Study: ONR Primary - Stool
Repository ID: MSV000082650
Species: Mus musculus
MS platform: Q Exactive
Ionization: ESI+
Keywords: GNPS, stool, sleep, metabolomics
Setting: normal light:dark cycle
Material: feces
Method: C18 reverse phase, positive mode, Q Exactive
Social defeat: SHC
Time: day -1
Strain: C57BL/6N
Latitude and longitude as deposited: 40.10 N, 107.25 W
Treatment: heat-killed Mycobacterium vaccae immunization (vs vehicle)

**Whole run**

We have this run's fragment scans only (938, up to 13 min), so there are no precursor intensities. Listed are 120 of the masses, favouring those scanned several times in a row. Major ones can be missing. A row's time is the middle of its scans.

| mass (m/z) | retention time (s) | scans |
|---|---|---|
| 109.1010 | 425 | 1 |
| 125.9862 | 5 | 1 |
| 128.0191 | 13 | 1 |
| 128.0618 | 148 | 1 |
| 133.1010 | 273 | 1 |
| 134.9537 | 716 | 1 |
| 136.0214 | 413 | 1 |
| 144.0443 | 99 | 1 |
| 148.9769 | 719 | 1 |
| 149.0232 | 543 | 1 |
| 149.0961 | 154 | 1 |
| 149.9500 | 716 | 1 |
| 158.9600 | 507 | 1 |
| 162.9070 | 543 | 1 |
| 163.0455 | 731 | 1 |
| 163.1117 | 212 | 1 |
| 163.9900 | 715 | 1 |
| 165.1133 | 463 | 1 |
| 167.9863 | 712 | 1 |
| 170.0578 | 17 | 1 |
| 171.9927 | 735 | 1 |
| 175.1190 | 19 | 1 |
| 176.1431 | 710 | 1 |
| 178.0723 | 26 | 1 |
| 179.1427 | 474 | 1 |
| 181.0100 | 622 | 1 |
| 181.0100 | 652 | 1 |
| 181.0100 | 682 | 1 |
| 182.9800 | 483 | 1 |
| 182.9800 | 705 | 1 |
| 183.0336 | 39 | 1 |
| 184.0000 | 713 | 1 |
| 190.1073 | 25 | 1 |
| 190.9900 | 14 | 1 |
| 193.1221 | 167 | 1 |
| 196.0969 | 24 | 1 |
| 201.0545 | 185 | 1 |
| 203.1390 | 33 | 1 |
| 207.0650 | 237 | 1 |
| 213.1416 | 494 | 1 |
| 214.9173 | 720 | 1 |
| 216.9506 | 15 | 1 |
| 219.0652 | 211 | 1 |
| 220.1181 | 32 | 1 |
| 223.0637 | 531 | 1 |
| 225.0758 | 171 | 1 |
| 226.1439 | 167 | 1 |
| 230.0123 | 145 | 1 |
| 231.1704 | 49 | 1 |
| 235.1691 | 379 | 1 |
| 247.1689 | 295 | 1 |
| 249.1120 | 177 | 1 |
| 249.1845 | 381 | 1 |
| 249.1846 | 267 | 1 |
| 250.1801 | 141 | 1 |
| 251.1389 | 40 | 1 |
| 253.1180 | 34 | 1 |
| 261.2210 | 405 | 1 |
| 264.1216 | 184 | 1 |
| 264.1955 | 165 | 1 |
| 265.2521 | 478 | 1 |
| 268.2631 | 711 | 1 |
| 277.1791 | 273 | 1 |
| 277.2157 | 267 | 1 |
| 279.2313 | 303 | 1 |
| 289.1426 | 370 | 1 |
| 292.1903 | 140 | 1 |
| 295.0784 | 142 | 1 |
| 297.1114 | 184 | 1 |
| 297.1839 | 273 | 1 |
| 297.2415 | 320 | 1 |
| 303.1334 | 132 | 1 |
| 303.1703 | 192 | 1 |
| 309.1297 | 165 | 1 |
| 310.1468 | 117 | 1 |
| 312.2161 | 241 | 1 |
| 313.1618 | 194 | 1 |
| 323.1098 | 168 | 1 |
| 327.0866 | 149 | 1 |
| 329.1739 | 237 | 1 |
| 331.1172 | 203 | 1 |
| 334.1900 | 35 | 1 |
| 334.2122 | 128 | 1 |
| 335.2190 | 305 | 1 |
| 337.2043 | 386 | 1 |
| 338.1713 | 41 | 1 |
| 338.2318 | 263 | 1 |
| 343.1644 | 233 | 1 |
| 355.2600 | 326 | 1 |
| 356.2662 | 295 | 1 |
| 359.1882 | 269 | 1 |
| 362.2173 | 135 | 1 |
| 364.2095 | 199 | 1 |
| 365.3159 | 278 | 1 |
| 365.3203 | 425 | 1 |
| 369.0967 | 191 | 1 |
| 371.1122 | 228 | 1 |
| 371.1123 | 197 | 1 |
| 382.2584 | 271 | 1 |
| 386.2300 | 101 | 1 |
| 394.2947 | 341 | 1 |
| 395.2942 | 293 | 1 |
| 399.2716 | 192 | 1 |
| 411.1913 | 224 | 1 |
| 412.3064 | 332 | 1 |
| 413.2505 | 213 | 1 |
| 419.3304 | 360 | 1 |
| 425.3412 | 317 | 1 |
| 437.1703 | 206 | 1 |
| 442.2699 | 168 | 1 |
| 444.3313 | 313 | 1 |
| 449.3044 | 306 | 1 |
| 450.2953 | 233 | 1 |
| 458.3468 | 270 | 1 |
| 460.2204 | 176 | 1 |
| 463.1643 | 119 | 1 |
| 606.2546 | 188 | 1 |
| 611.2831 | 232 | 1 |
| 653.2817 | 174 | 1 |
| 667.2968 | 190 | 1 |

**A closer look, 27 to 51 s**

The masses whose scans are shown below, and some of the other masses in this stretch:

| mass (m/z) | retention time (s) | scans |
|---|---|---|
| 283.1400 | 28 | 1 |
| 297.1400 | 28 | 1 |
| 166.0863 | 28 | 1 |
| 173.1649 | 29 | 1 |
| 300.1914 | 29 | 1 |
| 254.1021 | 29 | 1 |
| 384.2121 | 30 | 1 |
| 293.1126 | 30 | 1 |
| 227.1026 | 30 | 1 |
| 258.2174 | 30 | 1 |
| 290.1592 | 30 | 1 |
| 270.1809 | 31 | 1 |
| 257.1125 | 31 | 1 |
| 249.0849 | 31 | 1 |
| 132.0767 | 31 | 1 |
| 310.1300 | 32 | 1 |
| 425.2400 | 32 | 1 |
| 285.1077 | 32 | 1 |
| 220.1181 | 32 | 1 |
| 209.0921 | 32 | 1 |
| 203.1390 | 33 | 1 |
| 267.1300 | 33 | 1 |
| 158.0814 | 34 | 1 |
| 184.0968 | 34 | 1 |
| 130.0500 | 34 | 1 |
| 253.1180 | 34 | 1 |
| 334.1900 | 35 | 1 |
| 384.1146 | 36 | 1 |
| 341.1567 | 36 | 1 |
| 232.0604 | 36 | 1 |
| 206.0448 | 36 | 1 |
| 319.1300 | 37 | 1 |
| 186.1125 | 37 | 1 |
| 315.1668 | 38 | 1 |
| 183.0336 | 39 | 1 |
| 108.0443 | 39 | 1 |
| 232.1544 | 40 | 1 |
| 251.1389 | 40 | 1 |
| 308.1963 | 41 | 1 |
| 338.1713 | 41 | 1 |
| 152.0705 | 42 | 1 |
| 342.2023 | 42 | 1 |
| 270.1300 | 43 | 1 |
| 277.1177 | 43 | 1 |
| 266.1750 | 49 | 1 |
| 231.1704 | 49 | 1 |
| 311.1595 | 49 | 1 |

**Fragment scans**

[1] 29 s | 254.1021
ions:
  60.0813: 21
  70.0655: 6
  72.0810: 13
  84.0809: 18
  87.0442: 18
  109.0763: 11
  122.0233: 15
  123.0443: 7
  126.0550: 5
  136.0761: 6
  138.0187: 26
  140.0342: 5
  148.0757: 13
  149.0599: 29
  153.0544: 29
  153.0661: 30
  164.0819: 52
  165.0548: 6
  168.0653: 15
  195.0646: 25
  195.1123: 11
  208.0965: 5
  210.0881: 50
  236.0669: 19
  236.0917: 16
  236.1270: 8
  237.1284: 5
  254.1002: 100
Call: Mass differences fit H2O to 236.0917. Fragments with one fitting formula: 140.0342 C6H6NO3+, 136.0761 C8H10NO+, 126.0550 C6H8NO2+, 123.0443 C7H7O2+, 109.0763 C6H9N2+, 87.0442 C4H7O2+, 84.0809 C5H10N+, 72.0810 C4H10N+, 70.0655 C4H8N+, 60.0813 C3H10N+. Often a marker: 84.0809 (lysine or pipecolate immonium); isomers are possible.

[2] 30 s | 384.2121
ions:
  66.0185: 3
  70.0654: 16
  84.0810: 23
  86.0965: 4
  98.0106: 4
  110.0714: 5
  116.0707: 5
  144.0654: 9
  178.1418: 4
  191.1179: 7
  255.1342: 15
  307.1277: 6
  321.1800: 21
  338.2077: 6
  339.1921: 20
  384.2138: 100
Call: Likely formula C18H29N3O6 ([M+H]+, ion C18H30N3O6+). Confidence 0.92.
Assigned peaks:
70.0654 C4H8N+
84.0810 C5H10N+
86.0965 C5H12N+
98.0106 C3H2N2O2+•
110.0714 C5H8N3+
116.0707 C5H10NO2+
144.0654 C6H10NO3+
191.1179 C11H15N2O+
255.1342 C12H19N2O4+
307.1277 C15H19N2O5+
321.1800 C17H25N2O4+ (CH5NO2 lost)
338.2077 C17H28N3O4+ (CH2O2 lost)
339.1921 C17H27N2O5+ (CH3NO lost)
384.2138 C18H30N3O6+ precursor

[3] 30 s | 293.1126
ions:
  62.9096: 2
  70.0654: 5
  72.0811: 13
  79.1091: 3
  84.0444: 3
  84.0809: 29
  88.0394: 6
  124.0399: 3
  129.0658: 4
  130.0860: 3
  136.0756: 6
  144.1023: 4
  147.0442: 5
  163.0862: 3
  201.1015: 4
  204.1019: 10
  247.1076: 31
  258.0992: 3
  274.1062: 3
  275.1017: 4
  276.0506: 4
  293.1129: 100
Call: Likely formula C14H16N2O5 ([M+H]+, ion C14H17N2O5+). Confidence 0.71. Likely class: Carboxylic acids and derivatives.
Assigned peaks:
70.0654 C4H8N+
72.0811 C4H10N+
84.0444 C4H6NO+
84.0809 C5H10N+
88.0394 C3H6NO2+
124.0399 C6H6NO2+
129.0658 C5H9N2O2+
130.0860 C6H12NO2+
136.0756 C8H10NO+
147.0442 C9H7O2+
163.0862 C9H11N2O+
201.1015 C12H13N2O+ (C2H4O4 lost)
204.1019 C12H14NO2+ (C2H3NO3 lost)
247.1076 C13H15N2O3+ (CH2O2 lost)
275.1017 C14H15N2O4+ (H2O lost)
293.1129 C14H17N2O5+ precursor

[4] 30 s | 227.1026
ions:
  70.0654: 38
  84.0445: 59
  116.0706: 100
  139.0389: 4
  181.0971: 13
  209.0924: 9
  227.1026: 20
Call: [M+H]+, C10H14N2O4, C(=O)(C1CCC(=O)N1)N1CCCC1C(=O)O, PyroGlu-Pro [level 2].
Assigned peaks:
70.0654 C4H8N+ pyrrolinium (proline/pyrrolidine immonium)
84.0445 C4H6NO+ (*C1CCC(=O)N1)
116.0706 C5H10NO2+
139.0389 C7H7O3+ (C3H8N2O lost)
181.0971 C9H13N2O2+ (CH2O2 lost)
209.0924 C10H13N2O3+ (H2O lost)
227.1026 C10H15N2O4+ precursor

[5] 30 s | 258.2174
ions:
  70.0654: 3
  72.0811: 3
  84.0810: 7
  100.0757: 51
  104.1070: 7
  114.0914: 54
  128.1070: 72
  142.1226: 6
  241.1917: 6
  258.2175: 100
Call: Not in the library, but it fragments like a known compound (CCCC(=O)NCCCCNCCCN) offset by +42.0106 = +C2H2O. Ion C13H28N3O2+, neutral C13H27N3O2. The scaffold is a hypothesis.
Assigned peaks:
70.0654 C4H8N+
72.0811 C4H10N+
84.0810 C5H10N+
100.0757 C5H10NO+
114.0914 C6H12NO+
128.1070 C7H14NO+
142.1226 C8H16NO+
241.1917 C13H25N2O2+ (NH3 lost)
258.2175 C13H28N3O2+ precursor

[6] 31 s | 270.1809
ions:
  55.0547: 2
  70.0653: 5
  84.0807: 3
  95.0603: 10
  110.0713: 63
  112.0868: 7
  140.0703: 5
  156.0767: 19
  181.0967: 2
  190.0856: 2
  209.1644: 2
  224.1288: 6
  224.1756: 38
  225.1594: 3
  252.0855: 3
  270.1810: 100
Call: Level 3: related to the [M+H]+ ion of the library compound, CCCCCCCCC(=O)NC(Cc1c[nH]cn1)C(=O)O, with -C2H2 (-26.0157 Da). Formula C13H23N3O3, [M+H]+. Likely change: C2H2 fewer. The link is tentative.
Assigned peaks:
55.0547 C4H7+
70.0653 C4H8N+
84.0807 C5H10N+
95.0603 C5H7N2+
110.0713 C5H8N3+
112.0868 C5H10N3+
156.0767 C6H10N3O2+
209.1644 C12H21N2O+ (CH3NO2 lost)
224.1756 C12H22N3O+ (CH2O2 lost)
225.1594 C12H21N2O2+ (CH3NO lost)
270.1810 C13H24N3O3+ precursor

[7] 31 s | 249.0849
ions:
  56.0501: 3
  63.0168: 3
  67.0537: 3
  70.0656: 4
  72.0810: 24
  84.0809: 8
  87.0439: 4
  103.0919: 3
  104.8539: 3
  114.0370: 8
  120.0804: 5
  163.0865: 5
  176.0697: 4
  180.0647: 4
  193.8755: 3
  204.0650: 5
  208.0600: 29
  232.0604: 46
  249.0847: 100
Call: Elutes with scan 4, and together they fit one molecule, C10H14N2O4, as [M+H]+ there and [M+Na]+ here. The ion is then C10H14N2NaO4+.
Assigned peaks:
56.0501 C3H6N+
67.0537 C5H7+
70.0656 C4H8N+
72.0810 C4H10N+
84.0809 C5H10N+
87.0439 C4H7O2+
120.0804 C8H10N+
163.0865 C9H11N2O+ (CH3NaO3 lost)
176.0697 C10H10NO2+
180.0647 C9H10NO3+ (CH4NNaO lost)
208.0600 C10H10NO4+
249.0847 C10H14N2NaO4+ precursor

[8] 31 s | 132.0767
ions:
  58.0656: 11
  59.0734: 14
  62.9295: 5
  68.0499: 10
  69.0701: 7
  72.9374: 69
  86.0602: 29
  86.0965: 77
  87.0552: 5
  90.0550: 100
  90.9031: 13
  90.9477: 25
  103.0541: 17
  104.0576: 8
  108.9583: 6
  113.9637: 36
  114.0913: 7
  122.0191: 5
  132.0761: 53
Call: Likely Creatine, CN(CC(=O)O)C(=N)N (C4H9N3O2, [M+H]+).

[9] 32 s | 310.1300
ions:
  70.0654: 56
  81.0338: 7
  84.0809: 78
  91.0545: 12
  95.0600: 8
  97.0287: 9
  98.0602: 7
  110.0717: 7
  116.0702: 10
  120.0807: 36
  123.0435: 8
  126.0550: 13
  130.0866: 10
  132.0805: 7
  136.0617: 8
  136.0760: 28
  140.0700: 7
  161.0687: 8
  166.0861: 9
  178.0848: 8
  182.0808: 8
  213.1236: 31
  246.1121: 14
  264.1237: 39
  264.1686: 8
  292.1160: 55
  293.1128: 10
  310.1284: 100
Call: Best ion formula, uncertain: C15H20NO6+. Confidence 0.80.
Assigned peaks:
70.0654 C4H8N+
81.0338 C5H5O+
84.0809 C5H10N+
91.0545 C7H7+
97.0287 C5H5O2+
98.0602 C5H8NO+
116.0702 C5H10NO2+
120.0807 C8H10N+
123.0435 C7H7O2+
126.0550 C6H8NO2+
130.0866 C6H12NO2+
132.0805 C9H10N+
136.0760 C8H10NO+
140.0700 C7H10NO2+
166.0861 C9H12NO2+
182.0808 C9H12NO3+
246.1121 C14H16NO3+ (CH2O2 + H2O lost)
264.1237 C14H18NO4+ (CH2O2 lost)
310.1284 C15H20NO6+ precursor

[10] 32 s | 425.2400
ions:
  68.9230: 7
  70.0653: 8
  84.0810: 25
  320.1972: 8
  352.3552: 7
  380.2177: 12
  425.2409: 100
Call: Best ion formula, uncertain: C20H33N4O6+. Confidence 0.87. Likely class: Carboxylic acids and derivatives. A better scan would help confirm this.
Assigned peaks:
70.0653 C4H8N+
84.0810 C5H10N+
320.1972 C17H26N3O3+
380.2177 C19H30N3O5+ (CH3NO lost)
425.2409 C20H33N4O6+ precursor

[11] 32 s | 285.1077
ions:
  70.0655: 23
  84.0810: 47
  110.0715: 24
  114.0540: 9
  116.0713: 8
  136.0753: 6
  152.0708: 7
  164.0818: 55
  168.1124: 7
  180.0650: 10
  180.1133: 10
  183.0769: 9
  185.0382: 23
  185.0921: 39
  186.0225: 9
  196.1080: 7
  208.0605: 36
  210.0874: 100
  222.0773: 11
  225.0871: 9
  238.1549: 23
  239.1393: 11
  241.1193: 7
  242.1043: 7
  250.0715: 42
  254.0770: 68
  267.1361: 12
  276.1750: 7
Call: Best ion formula, uncertain: C12H17N2O6+. A better scan would help confirm this.

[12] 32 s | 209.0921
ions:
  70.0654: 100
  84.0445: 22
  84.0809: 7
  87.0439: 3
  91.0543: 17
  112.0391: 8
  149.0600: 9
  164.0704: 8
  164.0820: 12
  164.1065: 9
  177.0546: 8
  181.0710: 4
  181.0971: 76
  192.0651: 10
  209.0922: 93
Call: Appears at about the same time as scan 4, and the two masses fit one molecule, C10H14N2O4, as [M+H]+ there and [M+H-H2O]+ here. That would make the ion C10H13N2O3+.
Assigned peaks:
70.0654 C4H8N+
84.0445 C4H6NO+
84.0809 C5H10N+
91.0543 C7H7+
112.0391 C5H6NO2+ (C5H7NO lost)
149.0600 C9H9O2+ (CH4N2O lost)
164.0704 C9H10NO2+ (CH3NO lost)
181.0971 C9H13N2O2+ (CO lost)
192.0651 C10H10NO3+ (NH3 lost)
209.0922 C10H13N2O3+ precursor
Possible structures (probability):
1,7-diazatricyclo[7.3.0.03,7]dodecane-2,6,8-trione, O=C1C2CCC(=O)N2C(=O)C2CCCN12 as [M+H]+: 0.24
Cyclo(Pro-Glu), O=C(O)CCC1NC(=O)C2CCCN2C1=O as [M+H-H2O]+: 0.06
PyroGlu-Pro, O=C1CCC(C(=O)N2CCCC2C(=O)O)N1 as [M+H-H2O]+: 0.03
other: 0.67

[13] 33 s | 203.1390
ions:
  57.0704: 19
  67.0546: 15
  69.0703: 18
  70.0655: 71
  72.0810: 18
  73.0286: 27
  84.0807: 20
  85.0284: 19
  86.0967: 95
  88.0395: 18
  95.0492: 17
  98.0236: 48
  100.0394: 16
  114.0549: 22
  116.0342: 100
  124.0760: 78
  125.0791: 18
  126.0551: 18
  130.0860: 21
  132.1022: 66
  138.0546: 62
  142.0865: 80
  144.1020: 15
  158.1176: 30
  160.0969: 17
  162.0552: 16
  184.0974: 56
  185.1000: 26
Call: Likely formula C9H18N2O3 ([M+H]+, ion C9H19N2O3+). Confidence 0.81.
Assigned peaks:
57.0704 C4H9+
67.0546 C5H7+
69.0703 C5H9+
70.0655 C4H8N+
72.0810 C4H10N+
73.0286 C3H5O2+
84.0807 C5H10N+
85.0284 C4H5O2+
86.0967 C5H12N+
88.0395 C3H6NO2+
95.0492 C6H7O+
98.0236 C4H4NO2+
100.0394 C4H6NO2+
114.0549 C5H8NO2+ (C4H11NO lost)
116.0342 C4H6NO3+ (C5H13N lost)
124.0760 C7H10NO+
126.0551 C6H8NO2+
130.0860 C6H12NO2+ (C3H7NO lost)
132.1022 C6H14NO2+ (C3H5NO lost)
142.0865 C7H12NO2+ (C2H7NO lost)
144.1020 C7H14NO2+ (C2H5NO lost)
158.1176 C8H16NO2+ (CH3NO lost)
160.0969 C7H14NO3+ (C2H5N lost)

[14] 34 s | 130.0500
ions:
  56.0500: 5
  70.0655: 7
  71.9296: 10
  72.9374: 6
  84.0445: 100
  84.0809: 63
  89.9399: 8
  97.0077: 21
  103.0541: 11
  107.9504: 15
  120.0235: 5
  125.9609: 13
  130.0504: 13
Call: Likely formula C5H7NO3 ([M+H]+, ion C5H8NO3+).

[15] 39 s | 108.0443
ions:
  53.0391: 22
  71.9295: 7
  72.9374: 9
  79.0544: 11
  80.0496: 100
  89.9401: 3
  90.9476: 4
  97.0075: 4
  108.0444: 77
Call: Ion formula C6H6NO+; adduct and structure open. Confidence 1.00.
Assigned peaks:
53.0391 C4H5+ (C2HNO lost)
80.0496 C5H6N+ (CO lost)
108.0444 C6H6NO+ precursor

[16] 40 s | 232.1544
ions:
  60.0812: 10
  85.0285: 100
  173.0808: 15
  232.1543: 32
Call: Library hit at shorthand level: CAR 4:0 | C11H22NO4 | [M]+.
Assigned peaks:
60.0812 C3H10N+
85.0285 C4H5O2+
173.0808 C8H13O4+ (C3H9N lost)
232.1543 C11H22NO4+ precursor

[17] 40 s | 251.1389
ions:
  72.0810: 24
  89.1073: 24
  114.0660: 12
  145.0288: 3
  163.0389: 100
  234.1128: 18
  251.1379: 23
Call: Level 3: C13H18N2O3 | [M+H]+ | Caffeoyl putrescin or isomer | NCCCCNC(=O)C=Cc1ccc(O)c(O)c1.
Assigned peaks:
72.0810 C4H10N+
89.1073 C4H13N2+
163.0389 C9H7O3+ (C4H12N2 lost)
234.1128 C13H16NO3+ (NH3 lost)
251.1379 C13H19N2O3+ precursor

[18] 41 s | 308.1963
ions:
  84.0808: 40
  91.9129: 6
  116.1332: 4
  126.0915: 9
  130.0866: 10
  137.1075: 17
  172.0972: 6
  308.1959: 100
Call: Ion formula C16H26N3O3+; adduct and structure open. Confidence 1.00. Likely class: Carboxylic acids and derivatives.
Assigned peaks:
84.0808 C5H10N+
126.0915 C7H12NO+
130.0866 C6H12NO2+
137.1075 C8H13N2+
172.0972 C8H14NO3+
308.1959 C16H26N3O3+ precursor
Possible structures for C16H25N3O3 [M+H]+ (probability):
CC(=O)NC(CCCCn1c(C)nc2c1CCCC2)C(=O)O (in silico): 0.09
CC(=O)NC(CCCCn1ccnc1C1CCCC1)C(=O)O (in silico): 0.04
other: 0.87

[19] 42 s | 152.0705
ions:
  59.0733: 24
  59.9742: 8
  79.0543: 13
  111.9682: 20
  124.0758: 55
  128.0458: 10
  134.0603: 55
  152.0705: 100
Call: Ion formula C8H10NO2+; adduct and structure open. Confidence 1.00.
Assigned peaks:
79.0543 C6H7+ (C2H3NO2 lost)
124.0758 C7H10NO+ (CO lost)
134.0603 C8H8NO+ (H2O lost)
152.0705 C8H10NO2+ precursor

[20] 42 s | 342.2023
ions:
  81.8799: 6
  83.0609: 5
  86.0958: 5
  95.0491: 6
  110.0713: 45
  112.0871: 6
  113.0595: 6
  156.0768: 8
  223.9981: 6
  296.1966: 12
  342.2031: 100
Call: Likely formula C16H27N3O5 ([M+H]+, ion C16H28N3O5+). Confidence 0.84.
Assigned peaks:
83.0609 C4H7N2+
86.0958 C5H12N+
95.0491 C6H7O+
110.0713 C5H8N3+
112.0871 C5H10N3+
113.0595 C6H9O2+
156.0768 C6H10N3O2+
296.1966 C15H26N3O3+ (CH2O2 lost)
342.2031 C16H28N3O5+ precursor
Possible structures for C16H27N3O5 [M+H]+ (probability):
O=C(CC(O)CCCCCCCO)NC(Cc1cnc[nH]1)C(=O)O (in silico): 0.16
other: 0.84

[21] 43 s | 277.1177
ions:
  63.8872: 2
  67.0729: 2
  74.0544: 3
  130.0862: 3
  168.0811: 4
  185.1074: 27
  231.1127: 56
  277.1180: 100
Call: Likely formula C14H16N2O4 ([M+H]+, ion C14H17N2O4+). Confidence 0.93.
Assigned peaks:
130.0862 C6H12NO2+
168.0811 C12H10N+
185.1074 C12H13N2+ (C2H4O4 lost)
231.1127 C13H15N2O2+ (CH2O2 lost)
277.1180 C14H17N2O4+ precursor
Possible structures for C14H16N2O4 [M+H]+ (probability):
N#CCCC(NC(Cc1ccccc1)C(=O)O)C(=O)O (in silico): 0.16
other: 0.84

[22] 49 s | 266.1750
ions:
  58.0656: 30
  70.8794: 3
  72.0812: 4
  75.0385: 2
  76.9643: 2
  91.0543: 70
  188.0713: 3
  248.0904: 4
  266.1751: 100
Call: Ion formula C15H24NO3+; adduct and structure open. Confidence 1.00.
Assigned peaks:
58.0656 C3H8N+
72.0812 C4H10N+
91.0543 C7H7+
266.1751 C15H24NO3+ precursor
Possible structures (probability):
4-(dimethylamino)-6-methyl-2-phenylmethoxyoxan-3-ol, CC1CC(N(C)C)C(O)C(OCc2ccccc2)O1 as [M+H]+: 0.07
CC[N+](C)(C)CC(O)CC(=O)OCc1ccccc1 as [M]+ (in silico): 0.03
other: 0.90

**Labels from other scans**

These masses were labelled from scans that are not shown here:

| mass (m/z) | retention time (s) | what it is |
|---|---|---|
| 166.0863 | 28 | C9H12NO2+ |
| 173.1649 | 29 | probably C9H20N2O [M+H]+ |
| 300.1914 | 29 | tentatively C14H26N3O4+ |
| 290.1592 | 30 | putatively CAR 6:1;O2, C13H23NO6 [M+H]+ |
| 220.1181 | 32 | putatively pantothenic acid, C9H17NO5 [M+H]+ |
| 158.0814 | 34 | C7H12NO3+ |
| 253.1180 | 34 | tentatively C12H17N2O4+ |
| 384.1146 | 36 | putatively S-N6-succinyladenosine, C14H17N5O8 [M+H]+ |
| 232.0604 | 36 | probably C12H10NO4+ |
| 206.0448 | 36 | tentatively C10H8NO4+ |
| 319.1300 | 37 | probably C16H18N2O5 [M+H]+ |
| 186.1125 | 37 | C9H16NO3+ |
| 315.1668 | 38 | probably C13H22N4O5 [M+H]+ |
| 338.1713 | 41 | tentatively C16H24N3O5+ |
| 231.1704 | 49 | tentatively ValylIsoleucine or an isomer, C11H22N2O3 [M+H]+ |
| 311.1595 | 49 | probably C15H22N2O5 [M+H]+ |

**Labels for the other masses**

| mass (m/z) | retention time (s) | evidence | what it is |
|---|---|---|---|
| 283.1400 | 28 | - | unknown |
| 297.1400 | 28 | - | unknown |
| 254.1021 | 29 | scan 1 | unknown |
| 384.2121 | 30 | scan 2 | probably C18H29N3O6 [M+H]+ |
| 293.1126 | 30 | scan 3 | probably C14H16N2O5 [M+H]+ |
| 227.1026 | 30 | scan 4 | putatively PyroGlu-Pro, C10H14N2O4 [M+H]+ |
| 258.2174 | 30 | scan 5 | C13H28N3O2+ |
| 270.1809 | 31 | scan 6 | probably C13H23N3O3 [M+H]+ |
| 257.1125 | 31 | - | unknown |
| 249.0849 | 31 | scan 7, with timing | probably [M+Na]+ of the molecule that gives 227.1026 (putatively PyroGlu-Pro) |
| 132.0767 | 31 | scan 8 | likely Creatine, C4H9N3O2 [M+H]+ |
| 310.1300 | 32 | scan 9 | tentatively C15H20NO6+ |
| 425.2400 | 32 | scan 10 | tentatively C20H33N4O6+ |
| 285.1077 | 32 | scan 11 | tentatively C12H17N2O6+ |
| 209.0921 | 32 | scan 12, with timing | probably [M+H-H2O]+ of the molecule that gives 227.1026 (putatively PyroGlu-Pro) |
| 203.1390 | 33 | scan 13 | probably C9H18N2O3 [M+H]+ |
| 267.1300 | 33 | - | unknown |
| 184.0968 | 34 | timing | probably [M+H-2H2O]+ of the molecule that gives 220.1181 (putatively pantothenic acid) |
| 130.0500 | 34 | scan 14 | probably C5H7NO3 [M+H]+ |
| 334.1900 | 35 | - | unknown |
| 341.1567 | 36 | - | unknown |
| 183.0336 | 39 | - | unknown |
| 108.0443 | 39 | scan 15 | C6H6NO+ |
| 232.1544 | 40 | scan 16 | putatively CAR 4:0, C11H22NO4 [M]+ |
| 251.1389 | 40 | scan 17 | tentatively Caffeoyl putrescin or an isomer, C13H18N2O3 [M+H]+ |
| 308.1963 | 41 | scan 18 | C16H26N3O3+ |
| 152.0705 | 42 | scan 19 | C8H10NO2+ |
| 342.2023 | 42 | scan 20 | probably C16H27N3O5 [M+H]+ |
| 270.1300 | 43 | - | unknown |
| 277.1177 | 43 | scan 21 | probably C14H16N2O4 [M+H]+ |
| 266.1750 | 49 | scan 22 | C15H24NO3+ |

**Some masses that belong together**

- At 30 s, 3 masses probably come from one molecule, putatively PyroGlu-Pro (C10H14N2O4): 227.1026 [M+H]+, 249.0849 [M+Na]+ and 209.0921 [M+H-H2O]+.
- At 32 s, 2 masses probably come from one molecule, putatively pantothenic acid (C9H17NO5): 220.1181 [M+H]+ and 184.0968 [M+H-2H2O]+.